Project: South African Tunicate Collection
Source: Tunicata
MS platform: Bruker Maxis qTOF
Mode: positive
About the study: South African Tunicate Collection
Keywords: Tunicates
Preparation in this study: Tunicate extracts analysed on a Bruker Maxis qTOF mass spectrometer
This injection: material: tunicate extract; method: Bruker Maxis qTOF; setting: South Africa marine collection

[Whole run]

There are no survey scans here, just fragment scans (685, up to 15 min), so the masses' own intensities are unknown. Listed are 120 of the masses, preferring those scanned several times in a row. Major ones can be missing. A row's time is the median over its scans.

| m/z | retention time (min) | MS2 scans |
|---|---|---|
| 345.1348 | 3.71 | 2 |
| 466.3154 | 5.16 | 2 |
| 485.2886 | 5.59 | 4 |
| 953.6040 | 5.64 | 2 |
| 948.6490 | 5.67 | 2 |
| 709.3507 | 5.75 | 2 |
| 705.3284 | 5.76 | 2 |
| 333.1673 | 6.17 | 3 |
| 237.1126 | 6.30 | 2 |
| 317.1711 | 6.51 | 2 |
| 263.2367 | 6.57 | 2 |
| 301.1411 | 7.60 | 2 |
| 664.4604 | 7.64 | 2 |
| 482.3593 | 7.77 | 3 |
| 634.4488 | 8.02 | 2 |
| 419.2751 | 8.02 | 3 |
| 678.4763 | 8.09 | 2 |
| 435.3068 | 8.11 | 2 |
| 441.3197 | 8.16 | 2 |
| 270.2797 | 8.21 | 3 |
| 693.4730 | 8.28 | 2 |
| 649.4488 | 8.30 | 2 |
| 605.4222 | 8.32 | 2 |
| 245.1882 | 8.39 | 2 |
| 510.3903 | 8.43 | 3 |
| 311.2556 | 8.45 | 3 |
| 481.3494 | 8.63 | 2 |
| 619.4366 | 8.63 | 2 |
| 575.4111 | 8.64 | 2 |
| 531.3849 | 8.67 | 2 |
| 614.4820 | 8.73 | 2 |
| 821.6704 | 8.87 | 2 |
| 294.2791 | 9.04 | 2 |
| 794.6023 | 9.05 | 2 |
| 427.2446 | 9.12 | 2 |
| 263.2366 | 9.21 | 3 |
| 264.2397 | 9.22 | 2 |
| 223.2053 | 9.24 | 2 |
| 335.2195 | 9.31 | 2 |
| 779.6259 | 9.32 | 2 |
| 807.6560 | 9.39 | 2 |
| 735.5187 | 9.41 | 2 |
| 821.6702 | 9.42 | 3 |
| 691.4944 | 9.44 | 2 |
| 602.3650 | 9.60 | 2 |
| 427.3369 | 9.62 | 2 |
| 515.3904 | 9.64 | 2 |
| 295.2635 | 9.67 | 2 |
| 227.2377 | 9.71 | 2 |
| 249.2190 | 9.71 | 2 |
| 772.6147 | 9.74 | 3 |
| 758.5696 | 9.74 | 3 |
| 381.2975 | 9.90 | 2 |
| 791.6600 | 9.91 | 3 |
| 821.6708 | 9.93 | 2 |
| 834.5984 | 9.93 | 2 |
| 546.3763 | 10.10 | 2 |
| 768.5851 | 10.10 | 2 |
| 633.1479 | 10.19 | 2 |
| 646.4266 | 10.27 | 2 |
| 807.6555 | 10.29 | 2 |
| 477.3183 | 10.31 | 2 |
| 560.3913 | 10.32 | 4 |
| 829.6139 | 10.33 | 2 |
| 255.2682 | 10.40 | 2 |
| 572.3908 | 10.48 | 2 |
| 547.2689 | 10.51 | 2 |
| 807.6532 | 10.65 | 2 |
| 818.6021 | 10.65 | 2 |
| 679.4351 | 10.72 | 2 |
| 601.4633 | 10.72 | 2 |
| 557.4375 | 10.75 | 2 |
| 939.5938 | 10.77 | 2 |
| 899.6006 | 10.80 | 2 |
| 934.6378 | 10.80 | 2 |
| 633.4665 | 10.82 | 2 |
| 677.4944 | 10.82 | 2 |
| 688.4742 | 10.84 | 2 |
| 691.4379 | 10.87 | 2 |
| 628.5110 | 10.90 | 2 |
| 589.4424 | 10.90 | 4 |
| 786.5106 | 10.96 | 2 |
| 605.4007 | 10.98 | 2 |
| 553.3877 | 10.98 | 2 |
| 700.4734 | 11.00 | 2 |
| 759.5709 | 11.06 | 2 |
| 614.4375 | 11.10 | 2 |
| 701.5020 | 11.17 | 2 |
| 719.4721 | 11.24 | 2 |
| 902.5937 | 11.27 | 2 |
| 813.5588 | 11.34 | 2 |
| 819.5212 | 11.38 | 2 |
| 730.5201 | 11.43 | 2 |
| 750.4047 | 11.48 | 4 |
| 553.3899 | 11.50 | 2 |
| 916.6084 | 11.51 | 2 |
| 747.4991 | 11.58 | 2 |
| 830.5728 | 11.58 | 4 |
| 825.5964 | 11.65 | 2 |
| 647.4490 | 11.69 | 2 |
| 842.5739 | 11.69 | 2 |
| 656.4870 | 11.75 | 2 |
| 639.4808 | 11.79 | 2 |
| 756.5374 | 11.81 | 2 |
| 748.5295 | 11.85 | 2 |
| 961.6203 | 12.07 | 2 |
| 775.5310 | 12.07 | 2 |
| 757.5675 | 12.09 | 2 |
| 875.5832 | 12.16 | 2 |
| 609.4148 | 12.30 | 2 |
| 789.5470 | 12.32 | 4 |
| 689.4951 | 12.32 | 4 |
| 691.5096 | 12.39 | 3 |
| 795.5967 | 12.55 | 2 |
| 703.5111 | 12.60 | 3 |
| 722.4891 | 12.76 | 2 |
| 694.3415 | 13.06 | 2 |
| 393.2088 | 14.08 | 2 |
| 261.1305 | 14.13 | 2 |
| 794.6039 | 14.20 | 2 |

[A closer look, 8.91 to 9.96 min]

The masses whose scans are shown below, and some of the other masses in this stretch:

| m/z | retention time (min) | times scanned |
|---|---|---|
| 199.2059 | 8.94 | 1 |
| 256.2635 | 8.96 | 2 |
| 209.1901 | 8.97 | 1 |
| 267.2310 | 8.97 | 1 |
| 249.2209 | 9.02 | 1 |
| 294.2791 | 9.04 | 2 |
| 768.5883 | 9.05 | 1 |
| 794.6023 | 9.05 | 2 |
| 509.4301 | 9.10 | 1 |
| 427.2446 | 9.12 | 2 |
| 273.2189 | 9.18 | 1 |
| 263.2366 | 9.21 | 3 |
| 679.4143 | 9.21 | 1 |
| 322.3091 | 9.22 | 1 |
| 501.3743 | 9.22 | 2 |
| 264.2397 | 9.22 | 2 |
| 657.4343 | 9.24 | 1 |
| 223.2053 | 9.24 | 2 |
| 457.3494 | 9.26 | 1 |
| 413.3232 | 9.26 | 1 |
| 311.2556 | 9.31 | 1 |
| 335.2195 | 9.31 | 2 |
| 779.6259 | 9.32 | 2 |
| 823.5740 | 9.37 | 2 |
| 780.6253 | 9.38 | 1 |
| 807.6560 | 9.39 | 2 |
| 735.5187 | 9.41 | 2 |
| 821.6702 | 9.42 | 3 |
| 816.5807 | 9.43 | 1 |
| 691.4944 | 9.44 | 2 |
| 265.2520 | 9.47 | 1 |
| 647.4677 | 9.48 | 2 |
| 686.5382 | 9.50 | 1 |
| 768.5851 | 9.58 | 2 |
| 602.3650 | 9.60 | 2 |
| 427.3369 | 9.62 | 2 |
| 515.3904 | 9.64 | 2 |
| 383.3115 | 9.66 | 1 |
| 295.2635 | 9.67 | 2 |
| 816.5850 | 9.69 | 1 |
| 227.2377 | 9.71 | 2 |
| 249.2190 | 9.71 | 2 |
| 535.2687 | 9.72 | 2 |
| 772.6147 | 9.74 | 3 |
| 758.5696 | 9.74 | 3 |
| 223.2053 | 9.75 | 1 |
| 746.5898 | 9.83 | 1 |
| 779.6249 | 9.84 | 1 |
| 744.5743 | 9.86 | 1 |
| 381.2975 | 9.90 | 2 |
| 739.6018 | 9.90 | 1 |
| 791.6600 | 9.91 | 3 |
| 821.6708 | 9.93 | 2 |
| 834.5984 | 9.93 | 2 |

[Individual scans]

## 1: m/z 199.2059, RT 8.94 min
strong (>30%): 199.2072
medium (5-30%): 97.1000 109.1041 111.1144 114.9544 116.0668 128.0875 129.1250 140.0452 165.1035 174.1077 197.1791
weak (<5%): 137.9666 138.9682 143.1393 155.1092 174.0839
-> Tentative composition C13H27O+. This scan alone may not settle the call.

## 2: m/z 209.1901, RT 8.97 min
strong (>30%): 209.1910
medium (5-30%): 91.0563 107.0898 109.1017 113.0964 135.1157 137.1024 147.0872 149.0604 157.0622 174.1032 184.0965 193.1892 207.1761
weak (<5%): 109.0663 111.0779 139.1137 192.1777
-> Tentative composition C14H25O+.

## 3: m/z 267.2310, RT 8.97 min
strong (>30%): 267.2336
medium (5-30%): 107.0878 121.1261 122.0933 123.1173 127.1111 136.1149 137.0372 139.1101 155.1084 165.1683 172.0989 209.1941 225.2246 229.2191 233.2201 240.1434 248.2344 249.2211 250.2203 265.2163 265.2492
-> Tentative composition C17H31O2+.

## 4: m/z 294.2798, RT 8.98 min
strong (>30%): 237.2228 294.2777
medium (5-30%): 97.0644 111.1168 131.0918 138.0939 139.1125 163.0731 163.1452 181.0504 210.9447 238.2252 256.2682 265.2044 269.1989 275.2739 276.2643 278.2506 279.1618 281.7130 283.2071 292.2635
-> Tentative composition C19H36NO+. Confidence 0.60.
Assigned peaks:
- 294.2777 = C19H36NO+ (precursor)
- 278.2506 = C18H32NO+ loss of CH4
- 237.2228 = C16H29O+ loss of C3H7N
- 139.1125 = C9H15O+
- 111.1168 = C8H15+
- 97.0644 = C6H9O+

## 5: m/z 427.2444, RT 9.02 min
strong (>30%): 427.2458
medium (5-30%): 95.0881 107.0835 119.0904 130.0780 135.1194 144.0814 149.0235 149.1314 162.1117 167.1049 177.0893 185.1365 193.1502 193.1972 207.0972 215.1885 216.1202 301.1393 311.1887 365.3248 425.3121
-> Tentative composition C24H36NaO5+. This scan alone may not settle the call.

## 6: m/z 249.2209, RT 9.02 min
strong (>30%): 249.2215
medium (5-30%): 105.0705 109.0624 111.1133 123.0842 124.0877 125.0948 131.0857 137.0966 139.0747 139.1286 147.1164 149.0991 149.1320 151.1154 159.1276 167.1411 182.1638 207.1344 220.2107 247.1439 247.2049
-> Tentative composition C17H29O+.

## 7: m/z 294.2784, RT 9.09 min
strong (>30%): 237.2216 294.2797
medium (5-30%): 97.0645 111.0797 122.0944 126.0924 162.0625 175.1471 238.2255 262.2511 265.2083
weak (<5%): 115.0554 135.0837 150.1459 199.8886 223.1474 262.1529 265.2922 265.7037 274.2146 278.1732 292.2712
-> Tentative composition C19H36NO+. Confidence 0.61.
Assigned peaks:
- 294.2797 = C19H36NO+ (precursor)
- 237.2216 = C16H29O+ loss of C3H7N
- 126.0924 = C7H12NO+
- 111.0797 = C7H11O+
- 97.0645 = C6H9O+

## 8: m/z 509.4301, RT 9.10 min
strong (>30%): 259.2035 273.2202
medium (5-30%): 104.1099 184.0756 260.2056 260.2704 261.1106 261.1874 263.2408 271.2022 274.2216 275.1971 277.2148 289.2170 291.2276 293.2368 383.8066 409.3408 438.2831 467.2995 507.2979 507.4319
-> Ranked ion formulas (unconfirmed): C30H57N2O4+ 0.50.

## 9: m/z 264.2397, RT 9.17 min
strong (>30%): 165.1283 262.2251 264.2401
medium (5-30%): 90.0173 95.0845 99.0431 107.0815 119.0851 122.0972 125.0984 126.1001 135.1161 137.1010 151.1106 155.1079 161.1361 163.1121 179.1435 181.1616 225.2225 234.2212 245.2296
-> Tentative composition C18H31O+. The selected precursor is its M+1 isotope peak.

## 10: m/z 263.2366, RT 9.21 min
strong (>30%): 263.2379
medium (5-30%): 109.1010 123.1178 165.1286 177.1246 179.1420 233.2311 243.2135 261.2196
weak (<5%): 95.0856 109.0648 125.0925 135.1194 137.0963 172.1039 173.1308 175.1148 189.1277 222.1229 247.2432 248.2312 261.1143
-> Composition C18H31O+; not identified further.

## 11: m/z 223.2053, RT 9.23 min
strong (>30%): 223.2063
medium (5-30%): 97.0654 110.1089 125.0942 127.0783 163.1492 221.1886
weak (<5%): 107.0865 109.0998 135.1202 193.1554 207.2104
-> Composition C15H27O+; not identified further.

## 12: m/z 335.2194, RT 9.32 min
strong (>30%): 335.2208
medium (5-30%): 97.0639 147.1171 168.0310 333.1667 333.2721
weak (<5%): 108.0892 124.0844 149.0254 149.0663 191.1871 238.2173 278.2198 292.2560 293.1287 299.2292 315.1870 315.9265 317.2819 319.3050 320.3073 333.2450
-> Tentative composition C18H32NaO4+. Another ion of the same compound would help confirm this.

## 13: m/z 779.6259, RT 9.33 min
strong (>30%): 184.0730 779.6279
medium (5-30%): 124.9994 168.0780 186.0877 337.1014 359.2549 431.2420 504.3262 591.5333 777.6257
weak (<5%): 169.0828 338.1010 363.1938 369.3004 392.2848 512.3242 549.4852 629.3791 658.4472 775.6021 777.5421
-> Tentative composition C42H88N2O8P+. Confidence 0.82.
Assigned peaks:
- 779.6279 = C42H88N2O8P+ (precursor)
- 359.2549 = C18H35N2O5+
- 184.0730 = C5H15NO4P+
- 168.0780 = C5H15NO3P+

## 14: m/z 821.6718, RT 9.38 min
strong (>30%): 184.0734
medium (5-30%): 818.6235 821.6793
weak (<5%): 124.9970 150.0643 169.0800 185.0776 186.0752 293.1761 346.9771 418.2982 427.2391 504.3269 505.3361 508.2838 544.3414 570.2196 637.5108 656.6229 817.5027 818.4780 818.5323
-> Tentative composition C45H94N2O8P+. Confidence 0.62.
Assigned peaks:
- 821.6793 = C45H94N2O8P+ (precursor)
- 184.0734 = C5H15NO4P+

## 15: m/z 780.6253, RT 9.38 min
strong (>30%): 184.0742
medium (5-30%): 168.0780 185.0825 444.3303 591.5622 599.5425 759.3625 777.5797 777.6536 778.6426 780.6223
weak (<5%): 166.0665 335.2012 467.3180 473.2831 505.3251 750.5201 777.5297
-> Tentative composition C42H88N2O8P+. The selected precursor is its M+1 isotope peak. Confidence 0.61.

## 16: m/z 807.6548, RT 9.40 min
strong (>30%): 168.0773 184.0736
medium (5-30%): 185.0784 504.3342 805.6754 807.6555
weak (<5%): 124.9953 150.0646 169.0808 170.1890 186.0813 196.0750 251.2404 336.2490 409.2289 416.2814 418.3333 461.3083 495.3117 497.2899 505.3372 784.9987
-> Composition C44H92N2O8P+; not identified further. This scan alone may not settle the call. Confidence 0.90.
Assigned peaks:
- 807.6555 = C44H92N2O8P+ (precursor)
- 184.0736 = C5H15NO4P+

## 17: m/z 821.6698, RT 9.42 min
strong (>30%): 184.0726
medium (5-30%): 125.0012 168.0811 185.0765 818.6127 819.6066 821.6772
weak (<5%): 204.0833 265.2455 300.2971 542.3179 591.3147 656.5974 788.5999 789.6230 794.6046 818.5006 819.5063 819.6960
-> Tentative composition C45H94N2O8P+. Confidence 0.62.
Assigned peaks:
- 821.6772 = C45H94N2O8P+ (precursor)
- 184.0726 = C5H15NO4P+
- 168.0811 = C12H10N+
- 125.0012 = C2H6O4P+

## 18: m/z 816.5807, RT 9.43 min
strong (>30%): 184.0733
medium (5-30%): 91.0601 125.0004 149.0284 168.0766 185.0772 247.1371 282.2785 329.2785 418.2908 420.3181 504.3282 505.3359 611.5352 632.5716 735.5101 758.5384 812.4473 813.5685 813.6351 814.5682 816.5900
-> Tentative composition C46H84NNaO7P+. Another ion of the same compound would help confirm this. Confidence 0.72.
Assigned peaks:
- 816.5900 = C46H84NNaO7P+ (precursor)
- 282.2785 = C18H36NO+

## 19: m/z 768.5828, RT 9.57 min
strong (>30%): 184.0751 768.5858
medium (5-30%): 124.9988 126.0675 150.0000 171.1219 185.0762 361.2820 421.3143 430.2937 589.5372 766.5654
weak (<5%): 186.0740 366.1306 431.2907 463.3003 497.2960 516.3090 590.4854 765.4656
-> Tentative composition C44H83NO7P+. This scan alone may not settle the call. Confidence 0.78.
Assigned peaks:
- 768.5858 = C44H83NO7P+ (precursor)
- 430.2937 = C19H45NO7P+
- 124.9988 = C2H6O4P+

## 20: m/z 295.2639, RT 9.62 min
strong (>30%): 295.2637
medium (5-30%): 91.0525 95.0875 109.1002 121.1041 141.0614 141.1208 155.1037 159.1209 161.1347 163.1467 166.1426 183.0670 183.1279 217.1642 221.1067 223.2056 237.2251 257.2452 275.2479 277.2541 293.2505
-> Likely formula C19H34O2 ([M+H]+, ion C19H35O2+).

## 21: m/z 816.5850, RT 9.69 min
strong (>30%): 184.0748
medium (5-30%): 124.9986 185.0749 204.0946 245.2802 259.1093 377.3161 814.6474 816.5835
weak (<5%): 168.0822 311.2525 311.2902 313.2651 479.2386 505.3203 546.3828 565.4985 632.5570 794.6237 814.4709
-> [M+H]+ of PC O-40:8, C48H82NO7P (rule-based lipid annotation). Only the total of carbons and double bonds is known.
Assigned peaks:
- 816.5835 = C48H83NO7P+ (precursor)
- 377.3161 = C21H46O3P+
- 259.1093 = C12H20O4P+
- 168.0822 = C12H10N+

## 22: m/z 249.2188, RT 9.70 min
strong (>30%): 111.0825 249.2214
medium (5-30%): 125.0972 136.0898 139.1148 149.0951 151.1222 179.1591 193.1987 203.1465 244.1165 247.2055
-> Tentative composition C15H30NaO+. Another ion of the same compound would help confirm this.

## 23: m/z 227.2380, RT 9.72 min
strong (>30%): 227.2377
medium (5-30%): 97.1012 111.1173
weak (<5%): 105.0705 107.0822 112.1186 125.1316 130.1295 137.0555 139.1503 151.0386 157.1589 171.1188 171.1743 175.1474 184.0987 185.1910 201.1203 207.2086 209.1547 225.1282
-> Tentative composition C15H31O+. Confidence 0.82.
Assigned peaks:
- 227.2377 = C15H31O+ (precursor)
- 185.1910 = C12H25O+ loss of C3H6
- 171.1743 = C11H23O+ loss of C4H8
- 157.1589 = C10H21O+ loss of C5H10
- 125.1316 = C9H17+
- 111.1173 = C8H15+
- 97.1012 = C7H13+

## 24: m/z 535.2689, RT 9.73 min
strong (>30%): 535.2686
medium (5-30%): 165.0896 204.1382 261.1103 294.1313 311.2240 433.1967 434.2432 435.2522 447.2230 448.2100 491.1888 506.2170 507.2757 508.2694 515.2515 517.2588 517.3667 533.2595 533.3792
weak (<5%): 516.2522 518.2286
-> Neutral losses: H2O to 517.2588, CO to 507.2757.

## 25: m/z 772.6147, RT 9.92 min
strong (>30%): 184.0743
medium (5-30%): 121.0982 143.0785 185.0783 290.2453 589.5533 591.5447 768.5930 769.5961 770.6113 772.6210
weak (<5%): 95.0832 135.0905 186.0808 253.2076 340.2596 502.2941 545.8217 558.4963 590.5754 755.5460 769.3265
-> A weak lead: PC O-36:2, C44H86NO7P, [M+H]+. This scan alone may not settle the call. Confidence 0.54.
Assigned peaks:
- 772.6210 = C44H87NO7P+ (precursor)
- 591.5447 = C35H76O4P+
- 184.0743 = C5H15NO4P+

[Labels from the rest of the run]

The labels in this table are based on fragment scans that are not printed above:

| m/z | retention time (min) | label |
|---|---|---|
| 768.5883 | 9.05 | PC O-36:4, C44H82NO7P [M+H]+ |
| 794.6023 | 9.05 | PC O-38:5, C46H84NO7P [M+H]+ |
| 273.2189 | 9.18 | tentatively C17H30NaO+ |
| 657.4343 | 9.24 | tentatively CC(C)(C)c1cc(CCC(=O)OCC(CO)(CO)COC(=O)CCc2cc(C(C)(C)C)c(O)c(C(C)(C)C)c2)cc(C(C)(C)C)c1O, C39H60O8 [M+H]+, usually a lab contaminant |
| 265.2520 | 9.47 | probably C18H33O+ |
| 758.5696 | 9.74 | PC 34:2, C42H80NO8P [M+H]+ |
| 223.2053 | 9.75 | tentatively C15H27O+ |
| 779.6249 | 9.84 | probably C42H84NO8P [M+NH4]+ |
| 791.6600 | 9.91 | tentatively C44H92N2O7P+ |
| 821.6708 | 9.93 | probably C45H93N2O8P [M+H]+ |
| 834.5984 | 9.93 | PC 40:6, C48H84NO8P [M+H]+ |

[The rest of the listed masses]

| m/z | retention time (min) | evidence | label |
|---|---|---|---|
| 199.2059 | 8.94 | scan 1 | tentatively C13H27O+ |
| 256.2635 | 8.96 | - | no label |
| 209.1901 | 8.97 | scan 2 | tentatively C14H25O+ |
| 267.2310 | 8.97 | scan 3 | tentatively C17H31O2+ |
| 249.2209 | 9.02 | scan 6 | tentatively C17H29O+ |
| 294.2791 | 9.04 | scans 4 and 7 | tentatively C19H36NO+ |
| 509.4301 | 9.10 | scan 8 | no label |
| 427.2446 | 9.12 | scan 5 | tentatively C24H36NaO5+ |
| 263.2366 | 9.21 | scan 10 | probably C18H31O+ |
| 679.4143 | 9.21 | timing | probably [M+Na]+ of the molecule that gives 657.4343 (C39H60O8), usually a lab contaminant |
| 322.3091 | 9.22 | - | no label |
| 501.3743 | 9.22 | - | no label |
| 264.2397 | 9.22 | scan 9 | perhaps an isotope peak of C18H31O+ |
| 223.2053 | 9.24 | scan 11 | probably C15H27O+ |
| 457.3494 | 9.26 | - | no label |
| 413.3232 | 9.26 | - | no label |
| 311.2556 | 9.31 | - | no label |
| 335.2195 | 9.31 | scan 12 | tentatively C18H32NaO4+ |
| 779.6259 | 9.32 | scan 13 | tentatively C42H88N2O8P+ |
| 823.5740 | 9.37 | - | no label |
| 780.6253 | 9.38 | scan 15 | perhaps an isotope peak of C42H88N2O8P+ |
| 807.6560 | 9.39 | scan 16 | probably C44H92N2O8P+ |
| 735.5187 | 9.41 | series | probably a PEG-type polymer or detergent, in a series with steps of C2H4O |
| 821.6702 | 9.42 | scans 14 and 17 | tentatively C45H94N2O8P+ |
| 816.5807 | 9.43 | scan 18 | tentatively C46H84NNaO7P+ |
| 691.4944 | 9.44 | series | probably a PEG-type polymer or detergent, in a series with steps of C2H4O |
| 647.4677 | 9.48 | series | probably a PEG-type polymer or detergent, in a series with steps of C2H4O |
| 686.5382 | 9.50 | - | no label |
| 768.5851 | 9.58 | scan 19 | tentatively C44H83NO7P+ |
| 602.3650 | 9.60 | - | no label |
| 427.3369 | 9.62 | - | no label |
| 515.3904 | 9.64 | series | probably a PEG-type polymer or detergent, in a series with steps of C2H4O |
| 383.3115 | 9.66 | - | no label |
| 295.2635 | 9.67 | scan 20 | probably C19H34O2 [M+H]+ |
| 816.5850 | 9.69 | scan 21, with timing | PC O-40:8, C48H82NO7P [M+H]+, though it may just be [M+2Na-H]+ of the molecule that gives 772.6147 (tentatively PC O-36:2) |
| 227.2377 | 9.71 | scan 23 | tentatively C15H31O+ |
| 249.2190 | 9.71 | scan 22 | tentatively C15H30NaO+ |
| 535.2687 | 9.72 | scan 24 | no label |
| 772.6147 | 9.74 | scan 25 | tentatively PC O-36:2, C44H86NO7P [M+H]+ |
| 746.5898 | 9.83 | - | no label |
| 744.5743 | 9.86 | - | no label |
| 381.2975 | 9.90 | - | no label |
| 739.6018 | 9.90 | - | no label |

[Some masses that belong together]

- At 9.24 min, 2 masses probably come from one molecule, tentatively CC(C)(C)c1cc(CCC(=O)OCC(CO)(CO)COC(=O)CCc2cc(C(C)(C)C)c(O)c(C(C)(C)C)c2)cc(C(C)(C)C)c1O (C39H60O8), usually a lab contaminant: 657.4343 [M+H]+ and 679.4143 [M+Na]+.